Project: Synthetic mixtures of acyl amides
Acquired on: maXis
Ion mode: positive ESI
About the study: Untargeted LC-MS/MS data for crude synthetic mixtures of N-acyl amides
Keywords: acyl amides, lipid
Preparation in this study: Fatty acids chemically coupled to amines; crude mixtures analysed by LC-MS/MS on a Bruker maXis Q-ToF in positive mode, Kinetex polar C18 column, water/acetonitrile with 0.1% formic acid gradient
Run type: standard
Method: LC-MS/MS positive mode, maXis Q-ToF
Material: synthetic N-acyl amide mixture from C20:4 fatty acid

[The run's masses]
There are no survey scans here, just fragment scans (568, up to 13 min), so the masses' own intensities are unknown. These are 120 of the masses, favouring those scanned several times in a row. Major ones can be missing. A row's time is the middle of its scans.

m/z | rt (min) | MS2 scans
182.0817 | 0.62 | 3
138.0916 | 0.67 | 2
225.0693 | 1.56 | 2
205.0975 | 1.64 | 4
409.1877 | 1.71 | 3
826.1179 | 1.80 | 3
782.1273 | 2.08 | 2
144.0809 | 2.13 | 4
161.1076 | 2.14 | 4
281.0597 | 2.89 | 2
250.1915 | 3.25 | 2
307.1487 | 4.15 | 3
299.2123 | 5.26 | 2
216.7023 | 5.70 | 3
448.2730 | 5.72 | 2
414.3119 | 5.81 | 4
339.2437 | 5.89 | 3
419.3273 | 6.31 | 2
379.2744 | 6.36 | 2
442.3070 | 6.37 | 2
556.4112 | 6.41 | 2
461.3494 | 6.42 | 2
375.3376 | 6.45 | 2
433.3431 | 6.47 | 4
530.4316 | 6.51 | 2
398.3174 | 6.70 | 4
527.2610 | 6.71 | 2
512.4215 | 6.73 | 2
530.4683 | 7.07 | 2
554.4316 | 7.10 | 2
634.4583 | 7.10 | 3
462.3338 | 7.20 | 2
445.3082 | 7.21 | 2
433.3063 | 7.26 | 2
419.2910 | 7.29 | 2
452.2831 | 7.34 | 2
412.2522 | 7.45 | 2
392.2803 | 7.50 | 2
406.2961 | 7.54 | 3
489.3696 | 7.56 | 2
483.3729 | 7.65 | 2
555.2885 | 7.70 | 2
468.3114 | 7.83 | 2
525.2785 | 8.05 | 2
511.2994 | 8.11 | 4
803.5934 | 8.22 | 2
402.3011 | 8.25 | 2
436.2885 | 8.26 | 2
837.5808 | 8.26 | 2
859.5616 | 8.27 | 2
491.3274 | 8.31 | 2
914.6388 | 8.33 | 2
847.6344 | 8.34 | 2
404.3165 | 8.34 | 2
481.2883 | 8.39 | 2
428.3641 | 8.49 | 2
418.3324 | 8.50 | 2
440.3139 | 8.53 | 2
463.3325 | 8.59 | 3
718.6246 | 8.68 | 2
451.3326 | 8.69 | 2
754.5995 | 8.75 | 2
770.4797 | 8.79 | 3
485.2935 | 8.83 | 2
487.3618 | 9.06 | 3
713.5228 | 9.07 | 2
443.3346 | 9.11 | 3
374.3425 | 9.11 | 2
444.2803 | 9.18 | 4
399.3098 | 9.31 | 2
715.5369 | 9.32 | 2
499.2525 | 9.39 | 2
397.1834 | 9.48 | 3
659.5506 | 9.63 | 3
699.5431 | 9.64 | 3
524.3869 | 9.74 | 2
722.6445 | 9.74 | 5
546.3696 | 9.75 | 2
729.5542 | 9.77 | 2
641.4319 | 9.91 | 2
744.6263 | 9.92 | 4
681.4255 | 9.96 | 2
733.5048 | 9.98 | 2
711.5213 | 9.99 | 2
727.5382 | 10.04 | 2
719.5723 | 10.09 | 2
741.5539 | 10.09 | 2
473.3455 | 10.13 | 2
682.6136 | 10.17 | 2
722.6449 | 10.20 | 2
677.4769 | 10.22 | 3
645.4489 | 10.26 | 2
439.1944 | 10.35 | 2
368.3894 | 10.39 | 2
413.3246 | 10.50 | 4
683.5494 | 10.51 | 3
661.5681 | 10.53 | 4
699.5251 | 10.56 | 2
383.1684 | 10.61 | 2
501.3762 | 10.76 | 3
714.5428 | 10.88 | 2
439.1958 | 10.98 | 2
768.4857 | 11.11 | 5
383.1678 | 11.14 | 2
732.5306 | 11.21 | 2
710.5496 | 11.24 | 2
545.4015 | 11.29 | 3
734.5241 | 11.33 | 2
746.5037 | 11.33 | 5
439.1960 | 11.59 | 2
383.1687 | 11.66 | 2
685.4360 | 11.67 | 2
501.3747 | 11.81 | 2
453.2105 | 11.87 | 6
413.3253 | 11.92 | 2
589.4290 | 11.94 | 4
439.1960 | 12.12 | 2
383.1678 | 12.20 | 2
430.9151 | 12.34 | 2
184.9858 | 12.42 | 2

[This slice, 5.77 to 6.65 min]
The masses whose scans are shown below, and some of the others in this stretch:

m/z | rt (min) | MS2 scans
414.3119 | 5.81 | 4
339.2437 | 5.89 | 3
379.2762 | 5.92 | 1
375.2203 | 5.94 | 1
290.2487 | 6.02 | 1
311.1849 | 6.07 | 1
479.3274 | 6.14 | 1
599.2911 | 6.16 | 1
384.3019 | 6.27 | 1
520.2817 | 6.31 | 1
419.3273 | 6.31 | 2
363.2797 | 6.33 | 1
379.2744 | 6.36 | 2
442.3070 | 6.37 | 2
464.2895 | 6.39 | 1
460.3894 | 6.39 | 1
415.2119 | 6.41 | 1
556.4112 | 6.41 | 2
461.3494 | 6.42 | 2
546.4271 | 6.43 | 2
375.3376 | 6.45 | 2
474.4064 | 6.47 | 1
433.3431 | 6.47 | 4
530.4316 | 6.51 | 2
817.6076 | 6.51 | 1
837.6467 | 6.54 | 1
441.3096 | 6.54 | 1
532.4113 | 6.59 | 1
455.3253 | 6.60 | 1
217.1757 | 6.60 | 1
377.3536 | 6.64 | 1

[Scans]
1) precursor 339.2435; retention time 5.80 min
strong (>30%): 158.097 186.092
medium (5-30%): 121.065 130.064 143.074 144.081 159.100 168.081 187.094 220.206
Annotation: Likely formula C22H30N2O ([M+H]+, ion C22H31N2O+).
Peak formulas, by exact mass: 121.065 C8H9O+; 158.097 C11H12N+; 168.081 C12H10N+; 186.092 C12H12NO+; 220.206 C15H26N+
Candidates for C22H30N2O [M+H]+, with the chance of each: Cc1[nH]c2c(C)cccc2c(=O)c1CN1CC2(C)CC1CC(C)(C)C2 0.15; CC(C)C1C2CCC(NC(=O)CCCc3c[nH]c4ccccc34)C1C2 0.08; Cc1ccc2[nH]c(C)c(CN3CC4(C)CC3CC(C)(C)C4)c(=O)c2c1 0.04; not listed 0.73

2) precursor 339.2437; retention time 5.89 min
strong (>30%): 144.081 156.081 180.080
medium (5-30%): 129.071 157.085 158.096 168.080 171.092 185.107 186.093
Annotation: Likely formula C22H30N2O ([M+H]+, ion C22H31N2O+).
Peak formulas, by exact mass: 129.071 C10H9+; 156.081 C11H10N+; 158.096 C11H12N+; 168.080 C12H10N+; 171.092 C11H11N2+; 180.080 C13H10N+; 185.107 C12H13N2+

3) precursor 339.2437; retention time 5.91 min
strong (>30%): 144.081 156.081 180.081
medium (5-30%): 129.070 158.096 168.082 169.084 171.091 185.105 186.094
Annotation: Likely formula C22H30N2O ([M+H]+, ion C22H31N2O+).
Peak formulas, by exact mass: 129.070 C10H9+; 156.081 C11H10N+; 158.096 C11H12N+; 168.082 C12H10N+; 180.081 C13H10N+

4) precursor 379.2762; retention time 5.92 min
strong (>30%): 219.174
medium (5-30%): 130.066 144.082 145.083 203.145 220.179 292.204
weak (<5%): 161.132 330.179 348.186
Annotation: Likely formula C25H34N2O ([M+H]+, ion C25H35N2O+). Likely class: Indoles and derivatives.
Peak formulas, by exact mass: 130.066 C9H8N+; 161.132 C12H17+; 219.174 C15H23O+
Candidates for C25H34N2O [M+H]+, with the chance of each: CC(C)(C)c1cc(CNCCc2c[nH]c3ccccc23)cc(C(C)(C)C)c1O (in silico) 0.21; not listed 0.79

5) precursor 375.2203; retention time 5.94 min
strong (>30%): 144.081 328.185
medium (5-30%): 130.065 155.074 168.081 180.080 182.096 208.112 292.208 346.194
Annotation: Formula: undetermined. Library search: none.

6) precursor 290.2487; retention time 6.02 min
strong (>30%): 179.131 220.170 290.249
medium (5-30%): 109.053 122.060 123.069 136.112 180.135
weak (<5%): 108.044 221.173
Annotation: Likely formula C19H31NO ([M+H]+, ion C19H32NO+).
Peak formulas, by exact mass: 108.044 C6H6NO+; 109.053 C6H7NO+•; 122.060 C7H8NO+; 123.069 C7H9NO+•; 136.112 C9H14N+; 179.131 C11H17NO+•; 220.170 C14H22NO+ (loss of C5H10); 290.249 C19H32NO+ precursor
Candidates for C19H31NO [M+H]+, with the chance of each: 4-(2-cyclohexylethoxy)-N-(2,2-dimethylpropyl)aniline, CC(C)(C)CNc1ccc(OCCC2CCCCC2)cc1 0.10; N-(2-cyclohexylethyl)-4-pentoxyaniline, CCCCCOc1ccc(NCCC2CCCCC2)cc1 0.06; not listed 0.84

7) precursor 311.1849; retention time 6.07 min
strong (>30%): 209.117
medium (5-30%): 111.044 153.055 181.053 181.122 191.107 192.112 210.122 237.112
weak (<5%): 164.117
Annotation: Likely formula C17H26O5 ([M+H]+, ion C17H27O5+).
Peak formulas, by exact mass: 111.044 C6H7O2+; 153.055 C8H9O3+; 181.122 C11H17O2+; 191.107 C12H15O2+; 209.117 C12H17O3+; 237.112 C13H17O4+ (loss of C4H10O)

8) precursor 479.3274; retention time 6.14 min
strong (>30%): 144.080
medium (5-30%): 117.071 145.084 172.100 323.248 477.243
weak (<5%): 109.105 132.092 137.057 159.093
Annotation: Ion formula probably C30H43N2O3+.
Peak formulas, by exact mass: 117.071 C9H9+; 159.093 C10H11N2+; 323.248 C22H31N2+

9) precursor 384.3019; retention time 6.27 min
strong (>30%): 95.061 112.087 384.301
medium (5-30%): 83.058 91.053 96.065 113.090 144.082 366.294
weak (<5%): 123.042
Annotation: Ranked ion formulas (unconfirmed): C24H38N3O+ 0.88. If right, neutral C24H37N3O, [M+H]+. Under C24H38N3O+: assigned product ions: 112.087 C5H10N3+, 95.061 C5H7N2+. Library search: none.

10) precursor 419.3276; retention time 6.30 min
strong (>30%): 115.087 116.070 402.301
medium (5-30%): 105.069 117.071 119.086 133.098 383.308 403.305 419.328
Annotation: Likely formula C25H42N2O3 ([M+H]+, ion C25H43N2O3+). Likely class: Carboxylic acids and derivatives.
Peak formulas, by exact mass: 105.069 C8H9+; 115.087 C5H11N2O+; 116.070 C5H10NO2+; 119.086 C9H11+; 133.098 C5H13N2O2+; 383.308 C25H39N2O+ (loss of 2 H2O); 402.301 C25H40NO3+ (loss of NH3); 419.328 C25H43N2O3+ precursor

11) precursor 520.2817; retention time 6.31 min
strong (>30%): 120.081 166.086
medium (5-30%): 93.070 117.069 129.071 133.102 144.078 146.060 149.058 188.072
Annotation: By mass alone: 133.102 C10H13+, 120.081 C8H10N+, 93.070 C7H9+. Commonly read as 120.081 (phenylalanine immonium), though other structures fit. Formula: undetermined. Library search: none.

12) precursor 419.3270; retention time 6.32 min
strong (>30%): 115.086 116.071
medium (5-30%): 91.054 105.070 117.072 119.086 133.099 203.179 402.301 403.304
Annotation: Likely formula C25H42N2O3 ([M+H]+, ion C25H43N2O3+). Likely class: Carboxylic acids and derivatives.
Peak formulas, by exact mass: 91.054 C7H7+; 105.070 C8H9+; 115.086 C5H11N2O+; 116.071 C5H10NO2+; 119.086 C9H11+; 203.179 C15H23+; 402.301 C25H40NO3+ (loss of NH3)

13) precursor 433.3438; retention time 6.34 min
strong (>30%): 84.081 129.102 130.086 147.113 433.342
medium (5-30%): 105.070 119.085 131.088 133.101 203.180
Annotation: [M+H]+ of FA 20:4 amide of lysine, C26H44N2O3.
Peak formulas, by exact mass: 84.081 C5H10N+; 105.070 C8H9+; 119.085 C9H11+; 129.102 C6H13N2O+; 130.086 C6H12NO2+; 133.101 C10H13+; 147.113 C6H15N2O2+; 203.180 C15H23+; 433.342 C26H45N2O3+ precursor

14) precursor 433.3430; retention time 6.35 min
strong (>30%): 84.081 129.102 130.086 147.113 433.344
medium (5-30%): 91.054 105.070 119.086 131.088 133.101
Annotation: Probably FA 20:4 amide of lysine, C26H44N2O3, as [M+H]+.
Peak formulas, by exact mass: 84.081 C5H10N+; 91.054 C7H7+; 105.070 C8H9+; 119.086 C9H11+; 129.102 C6H13N2O+; 130.086 C6H12NO2+; 133.101 C10H13+; 147.113 C6H15N2O2+; 433.344 C26H45N2O3+ precursor

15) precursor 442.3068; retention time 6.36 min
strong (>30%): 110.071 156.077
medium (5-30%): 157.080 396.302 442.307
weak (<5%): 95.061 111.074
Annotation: Tentatively the lipid FA 20:4 amide of histidine (C26H39N3O3, [M+H]+).
Peak formulas, by exact mass: 110.071 C5H8N3+; 156.077 C6H10N3O2+; 396.302 C25H38N3O+ (loss of CH2O2); 442.307 C26H40N3O3+ precursor

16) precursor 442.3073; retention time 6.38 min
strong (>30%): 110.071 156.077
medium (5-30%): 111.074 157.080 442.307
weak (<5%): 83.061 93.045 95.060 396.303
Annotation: Tentatively the lipid FA 20:4 amide of histidine (C26H39N3O3, [M+H]+).
Peak formulas, by exact mass: 110.071 C5H8N3+; 156.077 C6H10N3O2+; 442.307 C26H40N3O3+ precursor

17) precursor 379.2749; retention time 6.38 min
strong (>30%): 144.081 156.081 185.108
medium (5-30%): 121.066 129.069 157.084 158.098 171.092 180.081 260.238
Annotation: Ion formula probably C25H35N2O+.
Peak formulas, by exact mass: 121.066 C8H9O+; 129.069 C10H9+; 156.081 C11H10N+; 171.092 C11H11N2+; 180.081 C13H10N+; 185.108 C12H13N2+; 260.238 C18H30N+

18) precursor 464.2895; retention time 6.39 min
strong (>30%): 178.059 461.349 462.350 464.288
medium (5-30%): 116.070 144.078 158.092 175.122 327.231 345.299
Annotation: Comes out with scan 15, and together they fit one molecule, C26H39N3O3, as [M+H]+ there and [M+Na]+ here. That would make the ion C26H39N3NaO3+.

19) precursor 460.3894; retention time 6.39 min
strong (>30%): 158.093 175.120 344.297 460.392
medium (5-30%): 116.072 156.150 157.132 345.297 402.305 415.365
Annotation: By mass alone: 156.150 C8H18N3+. Formula: undetermined. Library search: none.

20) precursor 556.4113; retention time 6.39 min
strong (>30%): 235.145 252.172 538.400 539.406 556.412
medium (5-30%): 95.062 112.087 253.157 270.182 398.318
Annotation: Losses from the precursor: H2O to 538.400. By mass alone: 112.087 C5H10N3+. Formula: undetermined. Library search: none.

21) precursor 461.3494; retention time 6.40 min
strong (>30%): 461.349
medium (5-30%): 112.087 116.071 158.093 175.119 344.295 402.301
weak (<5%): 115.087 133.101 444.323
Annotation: Lipid FA 20:4 amide of arginine (C26H44N4O3, [M+H]+), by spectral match. Double-bond position and branching are not determined. Class: N-acyl amide.
Peak formulas, by exact mass: 112.087 C5H10N3+; 115.087 C5H11N2O+; 116.071 C5H10NO2+; 133.101 C10H13+; 158.093 C6H12N3O2+; 175.119 C6H15N4O2+; 344.295 C23H38NO+; 402.301 C25H40NO3+ (loss of CH5N3); 444.323 C26H42N3O3+ (loss of NH3); 461.349 C26H45N4O3+ precursor

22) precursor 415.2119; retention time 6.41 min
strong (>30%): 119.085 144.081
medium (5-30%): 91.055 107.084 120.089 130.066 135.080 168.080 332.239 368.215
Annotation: Likely formula C24H30O6 ([M+H]+, ion C24H31O6+).
Peak formulas, by exact mass: 91.055 C7H7+; 119.085 C9H11+; 135.080 C9H11O+

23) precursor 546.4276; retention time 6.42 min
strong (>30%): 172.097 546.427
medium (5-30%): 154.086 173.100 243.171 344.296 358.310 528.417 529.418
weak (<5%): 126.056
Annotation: Likely formula C32H55N3O4 ([M+H]+, ion C32H56N3O4+).
Peak formulas, by exact mass: 126.056 C6H8NO2+; 154.086 C8H12NO2+; 172.097 C8H14NO3+; 243.171 C12H23N2O3+; 344.296 C23H38NO+; 358.310 C24H40NO+; 528.417 C32H54N3O3+ (loss of H2O); 546.427 C32H56N3O4+ precursor
Candidates for C32H55N3O4 [M+H]+, with the chance of each: CCCCCC=CCC=CCC=CCC=CCCCC(=O)NCCCCNCCCNC(=O)CCCC(=O)O (in silico) 0.17; not listed 0.83

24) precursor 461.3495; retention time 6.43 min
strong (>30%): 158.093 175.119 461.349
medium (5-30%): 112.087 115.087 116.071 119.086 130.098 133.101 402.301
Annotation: [M+H]+ of FA 20:4 amide of arginine, C26H44N4O3; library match, given at the level the spectrum supports. The chain is known only by its carbons and double bonds. Compound class: N-acyl amide.
Peak formulas, by exact mass: 112.087 C5H10N3+; 115.087 C5H11N2O+; 116.071 C5H10NO2+; 119.086 C9H11+; 130.098 C5H12N3O+; 133.101 C10H13+; 158.093 C6H12N3O2+; 175.119 C6H15N4O2+; 402.301 C25H40NO3+ (loss of CH5N3); 461.349 C26H45N4O3+ precursor

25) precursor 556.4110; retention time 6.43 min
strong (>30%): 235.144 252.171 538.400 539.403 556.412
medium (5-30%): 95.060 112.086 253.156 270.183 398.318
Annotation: Losses from the precursor: H2O to 538.400. By mass alone: 95.060 C5H7N2+. Formula: undetermined. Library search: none.

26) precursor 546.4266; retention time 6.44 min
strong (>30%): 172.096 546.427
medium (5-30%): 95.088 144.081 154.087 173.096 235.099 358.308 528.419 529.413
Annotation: Likely formula C32H55N3O4 ([M+H]+, ion C32H56N3O4+).
Peak formulas, by exact mass: 154.087 C8H12NO2+; 172.096 C8H14NO3+; 173.096 C12H13O+; 528.419 C32H54N3O3+ (loss of H2O); 546.427 C32H56N3O4+ precursor
Candidates for C32H55N3O4 [M+H]+, with the chance of each: CCCCCC=CCC=CCC=CCC=CCCCC(=O)NCCCCNCCCNC(=O)CCCC(=O)O (in silico) 0.17; not listed 0.83

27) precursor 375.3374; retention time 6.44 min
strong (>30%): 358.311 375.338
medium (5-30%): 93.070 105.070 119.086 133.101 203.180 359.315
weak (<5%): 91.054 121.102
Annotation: Tentatively the lipid FA 21:4 amide of 1,3-diaminopropane (C24H42N2O, [M+H]+).
Peak formulas, by exact mass: 91.054 C7H7+; 93.070 C7H9+; 105.070 C8H9+; 119.086 C9H11+; 121.102 C9H13+; 133.101 C10H13+; 203.180 C15H23+; 358.311 C24H40NO+ (loss of NH3); 375.338 C24H43N2O+ precursor

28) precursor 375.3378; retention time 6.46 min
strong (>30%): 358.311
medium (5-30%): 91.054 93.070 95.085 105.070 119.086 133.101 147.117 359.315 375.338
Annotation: Tentatively the lipid FA 21:4 amide of 1,3-diaminopropane (C24H42N2O, [M+H]+).
Peak formulas, by exact mass: 91.054 C7H7+; 93.070 C7H9+; 95.085 C7H11+; 105.070 C8H9+; 119.086 C9H11+; 133.101 C10H13+; 147.117 C11H15+; 358.311 C24H40NO+ (loss of NH3); 375.338 C24H43N2O+ precursor

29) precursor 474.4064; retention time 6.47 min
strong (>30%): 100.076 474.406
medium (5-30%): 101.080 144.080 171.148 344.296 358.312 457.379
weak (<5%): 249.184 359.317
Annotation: Losses from the precursor: NH3 to 457.379. By mass alone: 100.076 C5H10NO+. Formula: undetermined. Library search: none.

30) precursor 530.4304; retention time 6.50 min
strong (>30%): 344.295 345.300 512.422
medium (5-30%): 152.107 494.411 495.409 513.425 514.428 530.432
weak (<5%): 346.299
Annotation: Ranked ion formulas (unconfirmed): C32H56N3O3+ 0.61. If right, neutral C32H55N3O3, [M+H]+. Under C32H56N3O3+: assigned ions: 512.422 C32H54N3O2+, 494.411 C32H52N3O+, 344.295 C23H38NO+, 152.107 C9H14NO+. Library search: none.

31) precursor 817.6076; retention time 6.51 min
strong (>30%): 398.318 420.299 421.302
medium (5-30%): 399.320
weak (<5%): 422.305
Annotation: Likely formula C25H39N3O ([2M+Na]+, ion C50H78N6NaO2+). Likely class: Fatty Acyls. This ion alone may not settle the call.
Peak formulas, by exact mass: 398.318 C25H40N3O+; 420.299 C25H39N3NaO+

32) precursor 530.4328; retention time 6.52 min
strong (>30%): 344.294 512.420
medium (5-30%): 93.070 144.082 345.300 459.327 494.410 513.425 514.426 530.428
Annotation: Losses from the precursor: 2 H2O to 494.410. By mass alone: 93.070 C7H9+. Formula: undetermined. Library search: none.

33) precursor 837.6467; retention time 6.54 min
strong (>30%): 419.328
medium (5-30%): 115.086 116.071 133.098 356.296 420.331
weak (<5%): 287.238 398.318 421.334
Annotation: Possibly a dimer of the ion at 419.328. By mass alone: 133.098 C5H13N2O2+, 116.071 C5H10NO2+, 115.086 C5H11N2O+. Formula: undetermined. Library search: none.

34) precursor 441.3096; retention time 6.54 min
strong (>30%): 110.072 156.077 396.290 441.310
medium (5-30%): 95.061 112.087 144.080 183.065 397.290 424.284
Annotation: Losses from the precursor: NH3 to 424.284. By mass alone: 156.077 C6H10N3O2+, 112.087 C5H10N3+, 95.061 C5H7N2+. Formula: undetermined. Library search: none.

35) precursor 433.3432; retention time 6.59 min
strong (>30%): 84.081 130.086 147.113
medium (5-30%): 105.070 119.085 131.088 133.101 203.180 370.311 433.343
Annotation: [M+H]+ of FA 20:4 amide of lysine, C26H44N2O3.
Peak formulas, by exact mass: 84.081 C5H10N+; 105.070 C8H9+; 119.085 C9H11+; 130.086 C6H12NO2+; 133.101 C10H13+; 147.113 C6H15N2O2+; 203.180 C15H23+; 370.311 C25H40NO+ (loss of CH5NO2); 433.343 C26H45N2O3+ precursor

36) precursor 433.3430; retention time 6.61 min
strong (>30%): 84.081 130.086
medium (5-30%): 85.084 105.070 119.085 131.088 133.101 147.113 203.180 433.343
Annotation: Probably FA 20:4 amide of lysine, C26H44N2O3, as [M+H]+.
Peak formulas, by exact mass: 84.081 C5H10N+; 105.070 C8H9+; 119.085 C9H11+; 130.086 C6H12NO2+; 133.101 C10H13+; 147.113 C6H15N2O2+; 203.180 C15H23+; 433.343 C26H45N2O3+ precursor

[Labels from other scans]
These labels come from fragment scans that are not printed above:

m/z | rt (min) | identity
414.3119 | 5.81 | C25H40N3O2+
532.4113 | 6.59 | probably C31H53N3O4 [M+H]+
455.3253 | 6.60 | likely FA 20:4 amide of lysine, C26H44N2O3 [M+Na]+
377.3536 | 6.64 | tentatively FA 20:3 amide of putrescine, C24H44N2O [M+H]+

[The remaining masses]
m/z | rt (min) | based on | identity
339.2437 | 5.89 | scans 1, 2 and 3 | probably C22H30N2O [M+H]+
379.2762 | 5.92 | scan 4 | probably C25H34N2O [M+H]+
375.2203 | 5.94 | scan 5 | unknown
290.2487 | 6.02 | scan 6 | probably C19H31NO [M+H]+
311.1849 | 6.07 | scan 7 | probably C17H26O5 [M+H]+
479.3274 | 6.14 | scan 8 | tentatively C30H43N2O3+
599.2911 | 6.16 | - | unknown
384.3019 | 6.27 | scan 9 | unknown
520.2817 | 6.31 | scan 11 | unknown
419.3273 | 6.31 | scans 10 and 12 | probably C25H42N2O3 [M+H]+
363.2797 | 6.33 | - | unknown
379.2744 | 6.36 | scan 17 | tentatively C25H35N2O+
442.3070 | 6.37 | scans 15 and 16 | tentatively FA 20:4 amide of histidine, C26H39N3O3 [M+H]+
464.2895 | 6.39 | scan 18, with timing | probably [M+Na]+ of the molecule that gives 442.3070 (tentatively FA 20:4 amide of histidine)
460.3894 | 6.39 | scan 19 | unknown
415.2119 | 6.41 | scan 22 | probably C24H30O6 [M+H]+
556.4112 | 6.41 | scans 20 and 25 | unknown
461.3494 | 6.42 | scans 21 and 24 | putatively FA 20:4 amide of arginine, C26H44N4O3 [M+H]+
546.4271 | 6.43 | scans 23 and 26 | probably C32H55N3O4 [M+H]+
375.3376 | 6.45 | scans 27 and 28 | tentatively FA 21:4 amide of 1,3-diaminopropane, C24H42N2O [M+H]+
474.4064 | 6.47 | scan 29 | unknown
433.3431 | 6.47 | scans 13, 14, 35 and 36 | FA 20:4 amide of lysine, C26H44N2O3 [M+H]+
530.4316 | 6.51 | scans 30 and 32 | unknown
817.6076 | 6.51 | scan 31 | probably C25H39N3O [2M+Na]+
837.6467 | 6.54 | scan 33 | unknown
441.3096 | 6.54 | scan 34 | unknown
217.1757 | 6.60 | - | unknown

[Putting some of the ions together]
- At 6.37 min, 2 masses probably come from one molecule, tentatively FA 20:4 amide of histidine (C26H39N3O3): 442.3070 [M+H]+ and 464.2895 [M+Na]+.